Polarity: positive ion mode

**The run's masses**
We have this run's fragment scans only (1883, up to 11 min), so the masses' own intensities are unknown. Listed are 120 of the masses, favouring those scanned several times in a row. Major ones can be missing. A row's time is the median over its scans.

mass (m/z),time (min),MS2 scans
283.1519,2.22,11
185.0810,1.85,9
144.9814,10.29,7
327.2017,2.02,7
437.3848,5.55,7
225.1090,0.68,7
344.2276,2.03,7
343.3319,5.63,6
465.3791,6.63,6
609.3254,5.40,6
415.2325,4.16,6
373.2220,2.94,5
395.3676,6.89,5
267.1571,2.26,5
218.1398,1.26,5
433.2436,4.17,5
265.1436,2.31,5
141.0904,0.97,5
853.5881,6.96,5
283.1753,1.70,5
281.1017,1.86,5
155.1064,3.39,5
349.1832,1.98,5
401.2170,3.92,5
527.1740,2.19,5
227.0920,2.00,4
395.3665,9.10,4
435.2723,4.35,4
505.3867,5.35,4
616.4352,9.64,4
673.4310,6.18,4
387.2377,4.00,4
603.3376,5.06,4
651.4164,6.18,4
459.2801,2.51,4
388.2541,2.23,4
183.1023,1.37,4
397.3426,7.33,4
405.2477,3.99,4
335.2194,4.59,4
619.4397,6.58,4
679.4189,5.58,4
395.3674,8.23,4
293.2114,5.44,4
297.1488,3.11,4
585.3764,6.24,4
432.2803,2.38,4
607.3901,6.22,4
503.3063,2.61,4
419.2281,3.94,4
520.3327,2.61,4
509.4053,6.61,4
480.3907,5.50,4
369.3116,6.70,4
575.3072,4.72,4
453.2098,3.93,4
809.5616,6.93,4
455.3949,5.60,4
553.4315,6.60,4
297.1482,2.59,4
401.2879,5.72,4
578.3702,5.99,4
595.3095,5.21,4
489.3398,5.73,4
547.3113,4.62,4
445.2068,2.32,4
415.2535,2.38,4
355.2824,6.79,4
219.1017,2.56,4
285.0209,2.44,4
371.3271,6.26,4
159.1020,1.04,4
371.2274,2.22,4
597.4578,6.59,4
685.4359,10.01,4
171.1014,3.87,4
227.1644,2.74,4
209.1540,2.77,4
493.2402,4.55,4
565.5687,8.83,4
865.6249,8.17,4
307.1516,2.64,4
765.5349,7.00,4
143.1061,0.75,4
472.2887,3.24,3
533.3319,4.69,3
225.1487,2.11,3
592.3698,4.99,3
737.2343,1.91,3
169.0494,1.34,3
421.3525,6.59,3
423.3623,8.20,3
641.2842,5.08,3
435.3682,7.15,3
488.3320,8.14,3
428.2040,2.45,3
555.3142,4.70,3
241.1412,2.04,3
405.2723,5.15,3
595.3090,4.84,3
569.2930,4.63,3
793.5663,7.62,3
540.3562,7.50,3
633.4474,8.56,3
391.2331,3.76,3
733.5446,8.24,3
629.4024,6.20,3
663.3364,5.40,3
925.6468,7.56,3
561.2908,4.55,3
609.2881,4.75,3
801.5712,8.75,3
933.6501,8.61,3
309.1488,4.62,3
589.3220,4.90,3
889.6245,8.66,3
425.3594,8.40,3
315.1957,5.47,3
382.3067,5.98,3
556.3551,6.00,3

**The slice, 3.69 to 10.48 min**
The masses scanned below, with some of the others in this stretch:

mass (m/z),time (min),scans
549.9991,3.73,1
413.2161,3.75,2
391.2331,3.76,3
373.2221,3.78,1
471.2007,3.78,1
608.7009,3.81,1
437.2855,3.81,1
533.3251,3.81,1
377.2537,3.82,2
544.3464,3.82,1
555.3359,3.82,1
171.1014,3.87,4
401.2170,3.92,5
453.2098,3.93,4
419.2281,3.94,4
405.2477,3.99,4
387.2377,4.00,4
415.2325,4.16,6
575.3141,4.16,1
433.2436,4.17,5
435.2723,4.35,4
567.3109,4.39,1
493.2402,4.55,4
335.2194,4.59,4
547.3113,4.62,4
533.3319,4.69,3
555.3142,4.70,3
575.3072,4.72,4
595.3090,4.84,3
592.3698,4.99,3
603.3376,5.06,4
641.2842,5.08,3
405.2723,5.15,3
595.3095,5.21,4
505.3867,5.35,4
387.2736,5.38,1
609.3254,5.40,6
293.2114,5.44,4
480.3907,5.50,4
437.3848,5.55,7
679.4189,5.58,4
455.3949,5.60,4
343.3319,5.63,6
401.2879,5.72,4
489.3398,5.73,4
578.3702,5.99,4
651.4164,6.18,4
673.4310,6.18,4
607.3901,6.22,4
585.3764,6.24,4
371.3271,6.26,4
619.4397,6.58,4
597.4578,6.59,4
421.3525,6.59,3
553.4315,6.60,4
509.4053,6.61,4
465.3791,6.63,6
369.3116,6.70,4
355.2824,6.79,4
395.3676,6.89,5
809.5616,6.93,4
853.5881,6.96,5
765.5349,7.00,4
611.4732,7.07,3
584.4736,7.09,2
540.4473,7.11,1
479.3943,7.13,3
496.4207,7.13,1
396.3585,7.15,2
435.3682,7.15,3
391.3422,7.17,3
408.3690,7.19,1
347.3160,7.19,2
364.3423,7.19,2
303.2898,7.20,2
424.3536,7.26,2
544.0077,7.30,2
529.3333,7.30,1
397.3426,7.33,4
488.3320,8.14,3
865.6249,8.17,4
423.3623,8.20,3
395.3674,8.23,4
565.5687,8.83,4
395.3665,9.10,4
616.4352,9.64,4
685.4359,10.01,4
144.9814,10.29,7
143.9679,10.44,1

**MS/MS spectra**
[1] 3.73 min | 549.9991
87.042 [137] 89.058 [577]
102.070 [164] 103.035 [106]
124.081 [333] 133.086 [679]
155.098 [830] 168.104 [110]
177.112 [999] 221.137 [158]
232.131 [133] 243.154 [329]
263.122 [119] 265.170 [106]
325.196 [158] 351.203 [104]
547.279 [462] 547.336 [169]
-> Low-mass fragments fit 133.086 C6H13O3+. Often a marker: 133.086 (polyethylene glycol unit); isomers are possible.

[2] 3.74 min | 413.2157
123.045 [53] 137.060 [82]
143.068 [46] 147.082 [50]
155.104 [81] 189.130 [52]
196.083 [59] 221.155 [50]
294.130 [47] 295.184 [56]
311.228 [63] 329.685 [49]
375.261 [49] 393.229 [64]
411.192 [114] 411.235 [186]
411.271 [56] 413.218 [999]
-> Tentative composition C21H33O8+. A better scan would help confirm this.

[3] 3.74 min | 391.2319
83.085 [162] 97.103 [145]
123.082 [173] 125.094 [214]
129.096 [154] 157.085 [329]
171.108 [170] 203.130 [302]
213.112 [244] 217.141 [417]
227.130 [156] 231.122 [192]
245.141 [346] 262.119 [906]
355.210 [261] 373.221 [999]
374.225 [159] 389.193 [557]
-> Precursor loses H2O to 373.221, 2 H2O to 355.210. Tentative composition C19H35O8+. A better scan would help confirm this.

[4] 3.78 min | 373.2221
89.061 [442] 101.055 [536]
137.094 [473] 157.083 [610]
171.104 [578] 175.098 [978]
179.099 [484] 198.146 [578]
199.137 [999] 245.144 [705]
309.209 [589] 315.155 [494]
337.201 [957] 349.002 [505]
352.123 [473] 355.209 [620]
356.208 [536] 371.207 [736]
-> Precursor loses 2 H2O to 337.201. Tentative composition C19H33O7+. A better scan would help confirm this. Much of the strong signal is not assigned to this ion.

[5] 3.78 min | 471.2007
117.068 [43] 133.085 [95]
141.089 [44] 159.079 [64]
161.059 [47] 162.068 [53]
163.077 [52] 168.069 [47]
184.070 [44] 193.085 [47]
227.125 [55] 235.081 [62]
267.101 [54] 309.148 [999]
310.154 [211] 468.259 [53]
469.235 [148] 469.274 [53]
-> Precursor loses C6H10O5 to 309.148. Assigned product ions: 309.148 C20H21O3+, 235.081 C9H15O7+. Tentative composition C26H31O8+.

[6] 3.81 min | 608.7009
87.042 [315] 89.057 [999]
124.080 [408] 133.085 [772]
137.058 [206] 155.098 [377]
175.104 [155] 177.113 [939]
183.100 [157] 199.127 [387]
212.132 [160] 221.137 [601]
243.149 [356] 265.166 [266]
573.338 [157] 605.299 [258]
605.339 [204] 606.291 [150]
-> Unassigned.

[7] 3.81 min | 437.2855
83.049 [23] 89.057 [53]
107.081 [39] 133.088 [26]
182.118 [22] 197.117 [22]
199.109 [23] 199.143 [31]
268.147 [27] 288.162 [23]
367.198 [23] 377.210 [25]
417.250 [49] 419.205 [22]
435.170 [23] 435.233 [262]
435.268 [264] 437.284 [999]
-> Low-mass fragments fit 107.081 C3H11N2O2+.

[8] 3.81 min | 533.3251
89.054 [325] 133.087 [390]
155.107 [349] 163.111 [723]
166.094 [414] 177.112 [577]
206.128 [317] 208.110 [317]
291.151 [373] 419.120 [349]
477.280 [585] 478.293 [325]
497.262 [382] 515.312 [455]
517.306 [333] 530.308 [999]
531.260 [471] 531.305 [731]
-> Precursor loses H2O to 515.312. Low-mass fragments fit 155.107 C9H15O2+.

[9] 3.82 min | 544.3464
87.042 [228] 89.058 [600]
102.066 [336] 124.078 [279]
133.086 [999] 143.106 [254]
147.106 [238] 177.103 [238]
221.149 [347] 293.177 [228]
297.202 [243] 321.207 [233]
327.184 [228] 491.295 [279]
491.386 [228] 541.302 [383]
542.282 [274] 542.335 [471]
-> Tentative composition C28H50NO9+. A better scan would help confirm this.

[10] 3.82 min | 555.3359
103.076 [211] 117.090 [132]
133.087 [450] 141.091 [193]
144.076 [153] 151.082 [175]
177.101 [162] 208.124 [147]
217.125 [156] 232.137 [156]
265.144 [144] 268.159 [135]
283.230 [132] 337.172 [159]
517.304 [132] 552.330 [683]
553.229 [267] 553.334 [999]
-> Tentative composition C26H51O12+. A better scan would help confirm this. Much of the strong signal is not assigned to this ion.

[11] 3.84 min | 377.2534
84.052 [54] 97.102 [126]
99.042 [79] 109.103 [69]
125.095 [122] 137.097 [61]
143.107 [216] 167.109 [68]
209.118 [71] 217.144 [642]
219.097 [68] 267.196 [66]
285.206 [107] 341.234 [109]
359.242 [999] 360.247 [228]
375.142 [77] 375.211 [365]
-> Precursor loses H2O to 359.242. Tentative composition C19H37O7+. A better scan would help confirm this.
Ranked candidates for C19H36O7 [M+H]+:
CCCC(CCC)(OCC(O)COC(CCC)(CCC)C(=O)O)C(=O)O 5%
CC(C)(CCCCOCCCCC(C)(C)C(=O)OCC(O)CO)C(=O)O (in silico) 4%
CCCC(CCC)(OCC(CO)OC(CCC)(CCC)C(=O)O)C(=O)O 3%
other 88%

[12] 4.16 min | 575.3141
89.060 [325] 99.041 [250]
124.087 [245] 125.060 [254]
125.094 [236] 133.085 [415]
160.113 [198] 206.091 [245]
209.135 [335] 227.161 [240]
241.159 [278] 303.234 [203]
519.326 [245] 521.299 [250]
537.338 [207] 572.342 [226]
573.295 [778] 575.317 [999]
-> Low-mass fragments fit 125.060 C7H9O2+, 124.087 C6H10N3+, 89.060 C4H9O2+. Often a marker: 89.060 (polyethylene glycol unit); isomers are possible.

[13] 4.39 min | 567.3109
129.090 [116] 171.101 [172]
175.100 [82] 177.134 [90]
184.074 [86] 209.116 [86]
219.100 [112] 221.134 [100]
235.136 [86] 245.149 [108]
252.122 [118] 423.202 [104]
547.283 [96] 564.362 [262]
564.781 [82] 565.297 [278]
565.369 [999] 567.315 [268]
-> Low-mass fragments fit 171.101 C9H15O3+.

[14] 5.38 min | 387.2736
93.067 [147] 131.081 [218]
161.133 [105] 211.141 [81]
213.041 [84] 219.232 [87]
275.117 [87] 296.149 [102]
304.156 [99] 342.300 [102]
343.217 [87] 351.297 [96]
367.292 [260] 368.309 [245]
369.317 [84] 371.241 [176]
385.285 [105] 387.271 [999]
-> Precursor loses HCl to 351.297. Low-mass fragments fit 161.133 C12H17+, 131.081 C5H11N2O2+.

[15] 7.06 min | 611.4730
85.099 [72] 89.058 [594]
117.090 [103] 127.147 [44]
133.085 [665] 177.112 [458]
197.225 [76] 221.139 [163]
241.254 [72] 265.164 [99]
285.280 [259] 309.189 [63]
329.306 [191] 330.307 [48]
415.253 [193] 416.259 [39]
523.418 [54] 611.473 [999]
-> [M+H]+ of C32H66O10; probably CCCCCCCCCCCCCCOCCOCCOCCOCCOCCOCCOCCOCCOCCO or a near isomer. Likely class: Organooxygen compounds.

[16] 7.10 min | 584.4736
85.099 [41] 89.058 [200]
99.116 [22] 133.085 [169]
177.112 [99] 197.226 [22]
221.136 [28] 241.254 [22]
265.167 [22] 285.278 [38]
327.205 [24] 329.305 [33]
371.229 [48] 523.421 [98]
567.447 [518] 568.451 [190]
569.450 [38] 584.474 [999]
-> Precursor loses NH3 to 567.447. Assigned ions: 567.447 C30H63O9+, 523.421 C28H59O8+, 285.278 C18H37O2+, 197.226 C14H29+, 177.112 C8H17O4+, 133.085 C6H13O3+. [M+NH4]+ of C30H62O9; a weak lead is CCCCCCCCCCCCCCOCCOCCOCCOCCOCCOCCOCCOCCO or something close to it.

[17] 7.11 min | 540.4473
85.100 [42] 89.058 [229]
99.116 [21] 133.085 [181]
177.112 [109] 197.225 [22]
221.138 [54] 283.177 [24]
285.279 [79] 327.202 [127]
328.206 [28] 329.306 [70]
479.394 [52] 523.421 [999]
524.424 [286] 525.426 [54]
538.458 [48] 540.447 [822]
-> Precursor loses NH3 to 523.421. Tentative composition C28H62NO8+. A better scan would help confirm this.
Ranked candidates for C28H58O8 [M+NH4]+:
CCCCCCCCCCCCCCOCCOCCOCCOCCOCCOCCOCCO 24%
other 76%

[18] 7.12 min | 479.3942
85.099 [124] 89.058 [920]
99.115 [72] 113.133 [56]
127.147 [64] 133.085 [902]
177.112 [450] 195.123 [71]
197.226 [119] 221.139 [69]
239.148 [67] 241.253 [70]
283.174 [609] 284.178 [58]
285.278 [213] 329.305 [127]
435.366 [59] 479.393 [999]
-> Fragment formulas: 329.305 C20H41O3+, 285.278 C18H37O2+, 283.174 C12H27O7+, 197.226 C14H29+. C26H55O7+; most likely C26H54O7 as [M+H]+. No structure assigned.
Ranked candidates for C26H54O7 [M+H]+:
3,6,9,12,15,18-Hexaoxadotriacontan-1-ol, CCCCCCCCCCCCCCOCCOCCOCCOCCOCCOCCO 47%
other 53%

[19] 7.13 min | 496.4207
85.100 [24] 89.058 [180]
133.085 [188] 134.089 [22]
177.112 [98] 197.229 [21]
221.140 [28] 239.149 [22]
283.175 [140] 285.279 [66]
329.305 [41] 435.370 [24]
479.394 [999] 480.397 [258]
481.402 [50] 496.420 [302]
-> Appears at about the same time as scan 18, and the two masses fit one molecule, C26H54O7, as [M+H]+ there and [M+NH4]+ here. Precursor loses NH3 to 479.394. Fragment formulas: 479.394 C26H55O7+, 283.175 C12H27O7+. [M+NH4]+ of C26H54O7; a weak lead is 3,6,9,12,15,18-Hexaoxadotriacontan-1-ol, CCCCCCCCCCCCCCOCCOCCOCCOCCOCCOCCO or something close to it.

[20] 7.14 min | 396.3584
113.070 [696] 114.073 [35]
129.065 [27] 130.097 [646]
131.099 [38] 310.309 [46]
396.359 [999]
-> Tentative composition C23H46N3O2+. A better scan would help confirm this.

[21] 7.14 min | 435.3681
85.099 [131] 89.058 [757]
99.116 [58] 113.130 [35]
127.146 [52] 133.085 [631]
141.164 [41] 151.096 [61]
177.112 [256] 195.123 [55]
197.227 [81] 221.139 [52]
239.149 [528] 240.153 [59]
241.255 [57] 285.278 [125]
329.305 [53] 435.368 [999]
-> C24H51O6+; most likely C24H50O6 as [M+H]+. No structure assigned. A better scan would help confirm this.
Ranked candidates for C24H50O6 [M+H]+:
CCCCCCCCCCCCCCOCCOCCOCCOCCOCCO 31%
CCCCCCCCOCCOCCOCCOCCOCCOCCCCCC 14%
other 55%

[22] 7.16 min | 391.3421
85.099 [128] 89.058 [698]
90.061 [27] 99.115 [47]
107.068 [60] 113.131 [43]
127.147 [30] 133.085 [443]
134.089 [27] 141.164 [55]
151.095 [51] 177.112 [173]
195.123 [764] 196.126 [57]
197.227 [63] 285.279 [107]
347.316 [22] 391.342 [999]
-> C22H47O5+; most likely C22H46O5 as [M+H]+. No structure assigned. A better scan would help confirm this.
Ranked candidates for C22H46O5 [M+H]+:
2-[2-[2-(2-tetradecoxyethoxy)ethoxy]ethoxy]ethanol, CCCCCCCCCCCCCCOCCOCCOCCOCCO 27%
2-[2-[2-(2-tetradecan-6-yloxyethoxy)ethoxy]ethoxy]ethanol, CCCCCCCCC(CCCCC)OCCOCCOCCOCCO 5%
1-[2-[2-[2-(2-hexoxyethoxy)ethoxy]ethoxy]ethoxy]octane, CCCCCCCCOCCOCCOCCOCCOCCCCCC 5%
1-[2-[2-[2-(2-heptoxyethoxy)ethoxy]ethoxy]ethoxy]heptane, CCCCCCCOCCOCCOCCOCCOCCCCCCC 4%
2-[2-[2-(2-tetradecan-4-yloxyethoxy)ethoxy]ethoxy]ethanol, CCCCCCCCCCC(CCC)OCCOCCOCCOCCO 3%
other 56%

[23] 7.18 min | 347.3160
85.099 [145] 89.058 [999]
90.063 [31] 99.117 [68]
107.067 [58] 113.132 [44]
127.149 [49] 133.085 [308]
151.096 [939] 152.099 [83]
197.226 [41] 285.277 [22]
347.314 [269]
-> The ion is C20H43O4+. A better scan would help confirm this.

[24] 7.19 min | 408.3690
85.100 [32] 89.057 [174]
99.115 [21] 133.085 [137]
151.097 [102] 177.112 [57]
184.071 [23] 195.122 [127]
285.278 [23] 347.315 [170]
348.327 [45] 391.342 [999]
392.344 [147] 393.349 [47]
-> Appears at about the same time as scan 22, and the two masses fit one molecule, C22H46O5, as [M+H]+ there and [M+NH4]+ here. Precursor loses NH3 to 391.342. Peaks explained: 391.342 C22H47O5+, 347.315 C20H43O4+, 195.122 C8H19O5+. [M+NH4]+ of C22H46O5; a weak lead is 2-[2-[2-(2-tetradecoxyethoxy)ethoxy]ethoxy]ethanol, CCCCCCCCCCCCCCOCCOCCOCCOCCO or something close to it.

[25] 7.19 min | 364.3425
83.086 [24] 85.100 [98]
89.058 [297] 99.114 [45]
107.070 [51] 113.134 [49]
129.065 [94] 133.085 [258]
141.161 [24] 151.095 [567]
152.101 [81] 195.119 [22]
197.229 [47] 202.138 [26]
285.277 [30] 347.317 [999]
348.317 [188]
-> Precursor loses NH3 to 347.317. C20H46NO4+; most likely C20H42O4 as [M+NH4]+. No structure assigned. A better scan would help confirm this.
Ranked candidates for C20H42O4 [M+NH4]+:
2-[2-(2-tetradecoxyethoxy)ethoxy]ethanol, CCCCCCCCCCCCCCOCCOCCOCCO 24%
other 76%

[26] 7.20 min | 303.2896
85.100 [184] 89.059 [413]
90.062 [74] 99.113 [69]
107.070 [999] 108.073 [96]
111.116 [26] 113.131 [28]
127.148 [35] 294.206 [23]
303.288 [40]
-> Tentative composition C18H39O3+. A better scan would help confirm this.
Ranked candidates for C18H38O3 [M+H]+:
2-(2-tetradecoxyethoxy)ethanol, CCCCCCCCCCCCCCOCCOCCO 10%
2-methoxy-3-tetradecoxypropan-1-ol, CCCCCCCCCCCCCCOCC(CO)OC 6%
2-(2-tetradecan-4-yloxyethoxy)ethanol, CCCCCCCCCCC(CCC)OCCOCCO 5%
2-(2-tetradecan-7-yloxyethoxy)ethanol, CCCCCCCC(CCCCCC)OCCOCCO 3%
2-[2-(8-ethyldodecan-6-yloxy)ethoxy]ethanol, CCCCCC(CC(CC)CCCC)OCCOCCO 3%
other 73%

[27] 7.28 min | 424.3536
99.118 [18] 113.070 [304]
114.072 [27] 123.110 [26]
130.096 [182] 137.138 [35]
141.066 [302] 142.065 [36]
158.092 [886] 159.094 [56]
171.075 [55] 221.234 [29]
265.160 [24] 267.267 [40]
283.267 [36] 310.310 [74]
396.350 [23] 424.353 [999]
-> Tentative composition C24H46N3O3+. A better scan would help confirm this.

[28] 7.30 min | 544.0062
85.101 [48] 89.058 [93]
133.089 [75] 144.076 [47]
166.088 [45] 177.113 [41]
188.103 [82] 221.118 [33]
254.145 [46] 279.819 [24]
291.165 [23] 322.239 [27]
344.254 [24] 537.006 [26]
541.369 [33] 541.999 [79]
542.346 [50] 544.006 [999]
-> Low-mass fragments fit 144.076 C5H10N3O2+, 85.101 C6H13+.

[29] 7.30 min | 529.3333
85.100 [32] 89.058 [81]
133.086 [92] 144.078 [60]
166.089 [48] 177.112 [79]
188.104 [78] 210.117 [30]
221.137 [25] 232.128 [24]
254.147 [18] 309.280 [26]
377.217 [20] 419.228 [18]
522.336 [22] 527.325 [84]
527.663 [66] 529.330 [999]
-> Low-mass fragments fit 133.086 C6H13O3+. Often a marker: 133.086 (polyethylene glycol unit); isomers are possible.

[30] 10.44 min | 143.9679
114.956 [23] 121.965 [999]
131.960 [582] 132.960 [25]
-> Likely inorganic or metal-containing ion.

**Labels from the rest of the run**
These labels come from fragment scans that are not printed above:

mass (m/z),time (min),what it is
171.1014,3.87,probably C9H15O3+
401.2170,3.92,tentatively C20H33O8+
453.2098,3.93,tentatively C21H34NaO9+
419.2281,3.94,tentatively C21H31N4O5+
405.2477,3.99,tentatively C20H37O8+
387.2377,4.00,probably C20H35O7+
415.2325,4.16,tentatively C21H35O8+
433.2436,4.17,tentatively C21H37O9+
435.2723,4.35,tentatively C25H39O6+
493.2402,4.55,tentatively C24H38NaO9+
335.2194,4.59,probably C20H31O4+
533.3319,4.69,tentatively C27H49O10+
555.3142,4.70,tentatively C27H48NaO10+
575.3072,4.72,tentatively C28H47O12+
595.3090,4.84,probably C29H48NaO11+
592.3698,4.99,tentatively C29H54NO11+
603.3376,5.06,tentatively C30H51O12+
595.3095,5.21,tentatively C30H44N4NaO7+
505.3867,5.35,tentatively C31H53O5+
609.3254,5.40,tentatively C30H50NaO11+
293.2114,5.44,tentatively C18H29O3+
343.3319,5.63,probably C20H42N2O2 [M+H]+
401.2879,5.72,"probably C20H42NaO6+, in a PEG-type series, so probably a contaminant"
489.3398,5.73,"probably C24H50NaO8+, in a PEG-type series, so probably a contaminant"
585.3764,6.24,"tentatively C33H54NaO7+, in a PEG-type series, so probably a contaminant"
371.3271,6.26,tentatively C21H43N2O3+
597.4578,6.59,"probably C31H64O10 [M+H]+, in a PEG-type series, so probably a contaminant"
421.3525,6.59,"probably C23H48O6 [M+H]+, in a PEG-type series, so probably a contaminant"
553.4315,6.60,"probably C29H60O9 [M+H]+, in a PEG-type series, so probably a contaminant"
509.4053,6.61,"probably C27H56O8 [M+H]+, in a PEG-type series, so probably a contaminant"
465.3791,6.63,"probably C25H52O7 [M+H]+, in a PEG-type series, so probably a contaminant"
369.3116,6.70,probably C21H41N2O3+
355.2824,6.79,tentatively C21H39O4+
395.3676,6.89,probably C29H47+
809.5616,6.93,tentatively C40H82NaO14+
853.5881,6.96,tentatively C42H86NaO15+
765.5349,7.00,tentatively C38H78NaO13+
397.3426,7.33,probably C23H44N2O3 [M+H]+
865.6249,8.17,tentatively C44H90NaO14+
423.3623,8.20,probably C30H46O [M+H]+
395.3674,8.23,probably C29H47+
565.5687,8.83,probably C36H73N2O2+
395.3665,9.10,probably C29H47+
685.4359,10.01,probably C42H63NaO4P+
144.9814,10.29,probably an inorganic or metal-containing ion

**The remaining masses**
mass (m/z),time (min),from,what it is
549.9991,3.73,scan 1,unknown
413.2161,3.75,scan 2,tentatively C21H33O8+
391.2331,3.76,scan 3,tentatively C19H35O8+
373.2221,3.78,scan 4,tentatively C19H33O7+ (the spectrum may be mixed)
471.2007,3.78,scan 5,tentatively C26H31O8+
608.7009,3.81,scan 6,unknown
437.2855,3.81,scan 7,unknown
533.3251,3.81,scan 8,unknown
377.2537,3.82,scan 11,tentatively C19H37O7+
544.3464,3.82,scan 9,tentatively C28H50NO9+
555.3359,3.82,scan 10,tentatively C26H51O12+ (the spectrum may be mixed)
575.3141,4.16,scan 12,unknown
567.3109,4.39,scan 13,unknown
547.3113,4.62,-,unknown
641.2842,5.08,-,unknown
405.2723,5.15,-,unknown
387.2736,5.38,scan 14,unknown
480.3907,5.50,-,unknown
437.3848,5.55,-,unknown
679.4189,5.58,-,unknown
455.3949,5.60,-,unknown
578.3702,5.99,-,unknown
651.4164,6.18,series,"probably a PEG-type polymer or detergent, in a series with steps of C2H4O"
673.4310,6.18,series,"probably a PEG-type polymer or detergent, in a series with steps of C2H4O"
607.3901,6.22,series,"probably a PEG-type polymer or detergent, in a series with steps of C2H4O"
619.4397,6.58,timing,"probably [M+Na]+ of the molecule that gives 597.4578 (C31H64O10), in a PEG-type series, so probably a contaminant"
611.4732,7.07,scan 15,"likely CCCCCCCCCCCCCCOCCOCCOCCOCCOCCOCCOCCOCCOCCO or an isomer, C32H66O10 [M+H]+, usually a lab contaminant"
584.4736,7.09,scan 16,"tentatively CCCCCCCCCCCCCCOCCOCCOCCOCCOCCOCCOCCOCCO or an isomer, C30H62O9 [M+NH4]+, usually a lab contaminant"
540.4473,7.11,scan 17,tentatively C28H62NO8+
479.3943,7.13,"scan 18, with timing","probably [M+H]+ of the molecule that gives 496.4207 (tentatively 3,6,9,12,15,18-Hexaoxadotriacontan-1-ol or an isomer), usually a lab contaminant"
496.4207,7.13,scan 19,"tentatively 3,6,9,12,15,18-Hexaoxadotriacontan-1-ol or an isomer, C26H54O7 [M+NH4]+, usually a lab contaminant"
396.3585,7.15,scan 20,tentatively C23H46N3O2+
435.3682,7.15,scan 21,"probably C24H50O6 [M+H]+, in a PEG-type series, so probably a contaminant"
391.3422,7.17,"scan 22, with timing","probably [M+H]+ of the molecule that gives 408.3690 (C22H46O5), usually a lab contaminant"
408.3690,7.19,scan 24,"tentatively 2-[2-[2-(2-tetradecoxyethoxy)ethoxy]ethoxy]ethanol or an isomer, C22H46O5 [M+NH4]+, usually a lab contaminant"
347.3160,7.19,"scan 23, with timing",probably [M+H]+ of the molecule that gives 364.3423 (C20H42O4)
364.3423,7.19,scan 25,probably C20H42O4 [M+NH4]+
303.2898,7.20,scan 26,"tentatively C18H39O3+, in a PEG-type series, so probably a contaminant"
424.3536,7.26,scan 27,tentatively C24H46N3O3+
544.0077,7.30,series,"probably a PEG-type polymer or detergent, in a series with steps of C2H4O"
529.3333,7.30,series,"probably a PEG-type polymer or detergent, in a series with steps of C2H4O"
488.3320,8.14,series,"probably a PEG-type polymer or detergent, in a series with steps of C2H4O"
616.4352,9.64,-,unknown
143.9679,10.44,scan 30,probably an inorganic or metal-containing ion

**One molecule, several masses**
- At 6.59 min, 2 masses probably come from one molecule, C31H64O10, in a PEG-type series, so probably a contaminant: 597.4578 [M+H]+ and 619.4397 [M+Na]+.
- At 7.13 min, 2 masses probably come from one molecule, tentatively 3,6,9,12,15,18-Hexaoxadotriacontan-1-ol or an isomer (C26H54O7), usually a lab contaminant: 496.4207 [M+NH4]+ and 479.3943 [M+H]+.
- At 7.19 min, 2 masses probably come from one molecule, tentatively 2-[2-[2-(2-tetradecoxyethoxy)ethoxy]ethoxy]ethanol or an isomer (C22H46O5), usually a lab contaminant: 408.3690 [M+NH4]+ and 391.3422 [M+H]+.
- At 7.19 min, 2 masses probably come from one molecule, C20H42O4: 364.3423 [M+NH4]+ and 347.3160 [M+H]+.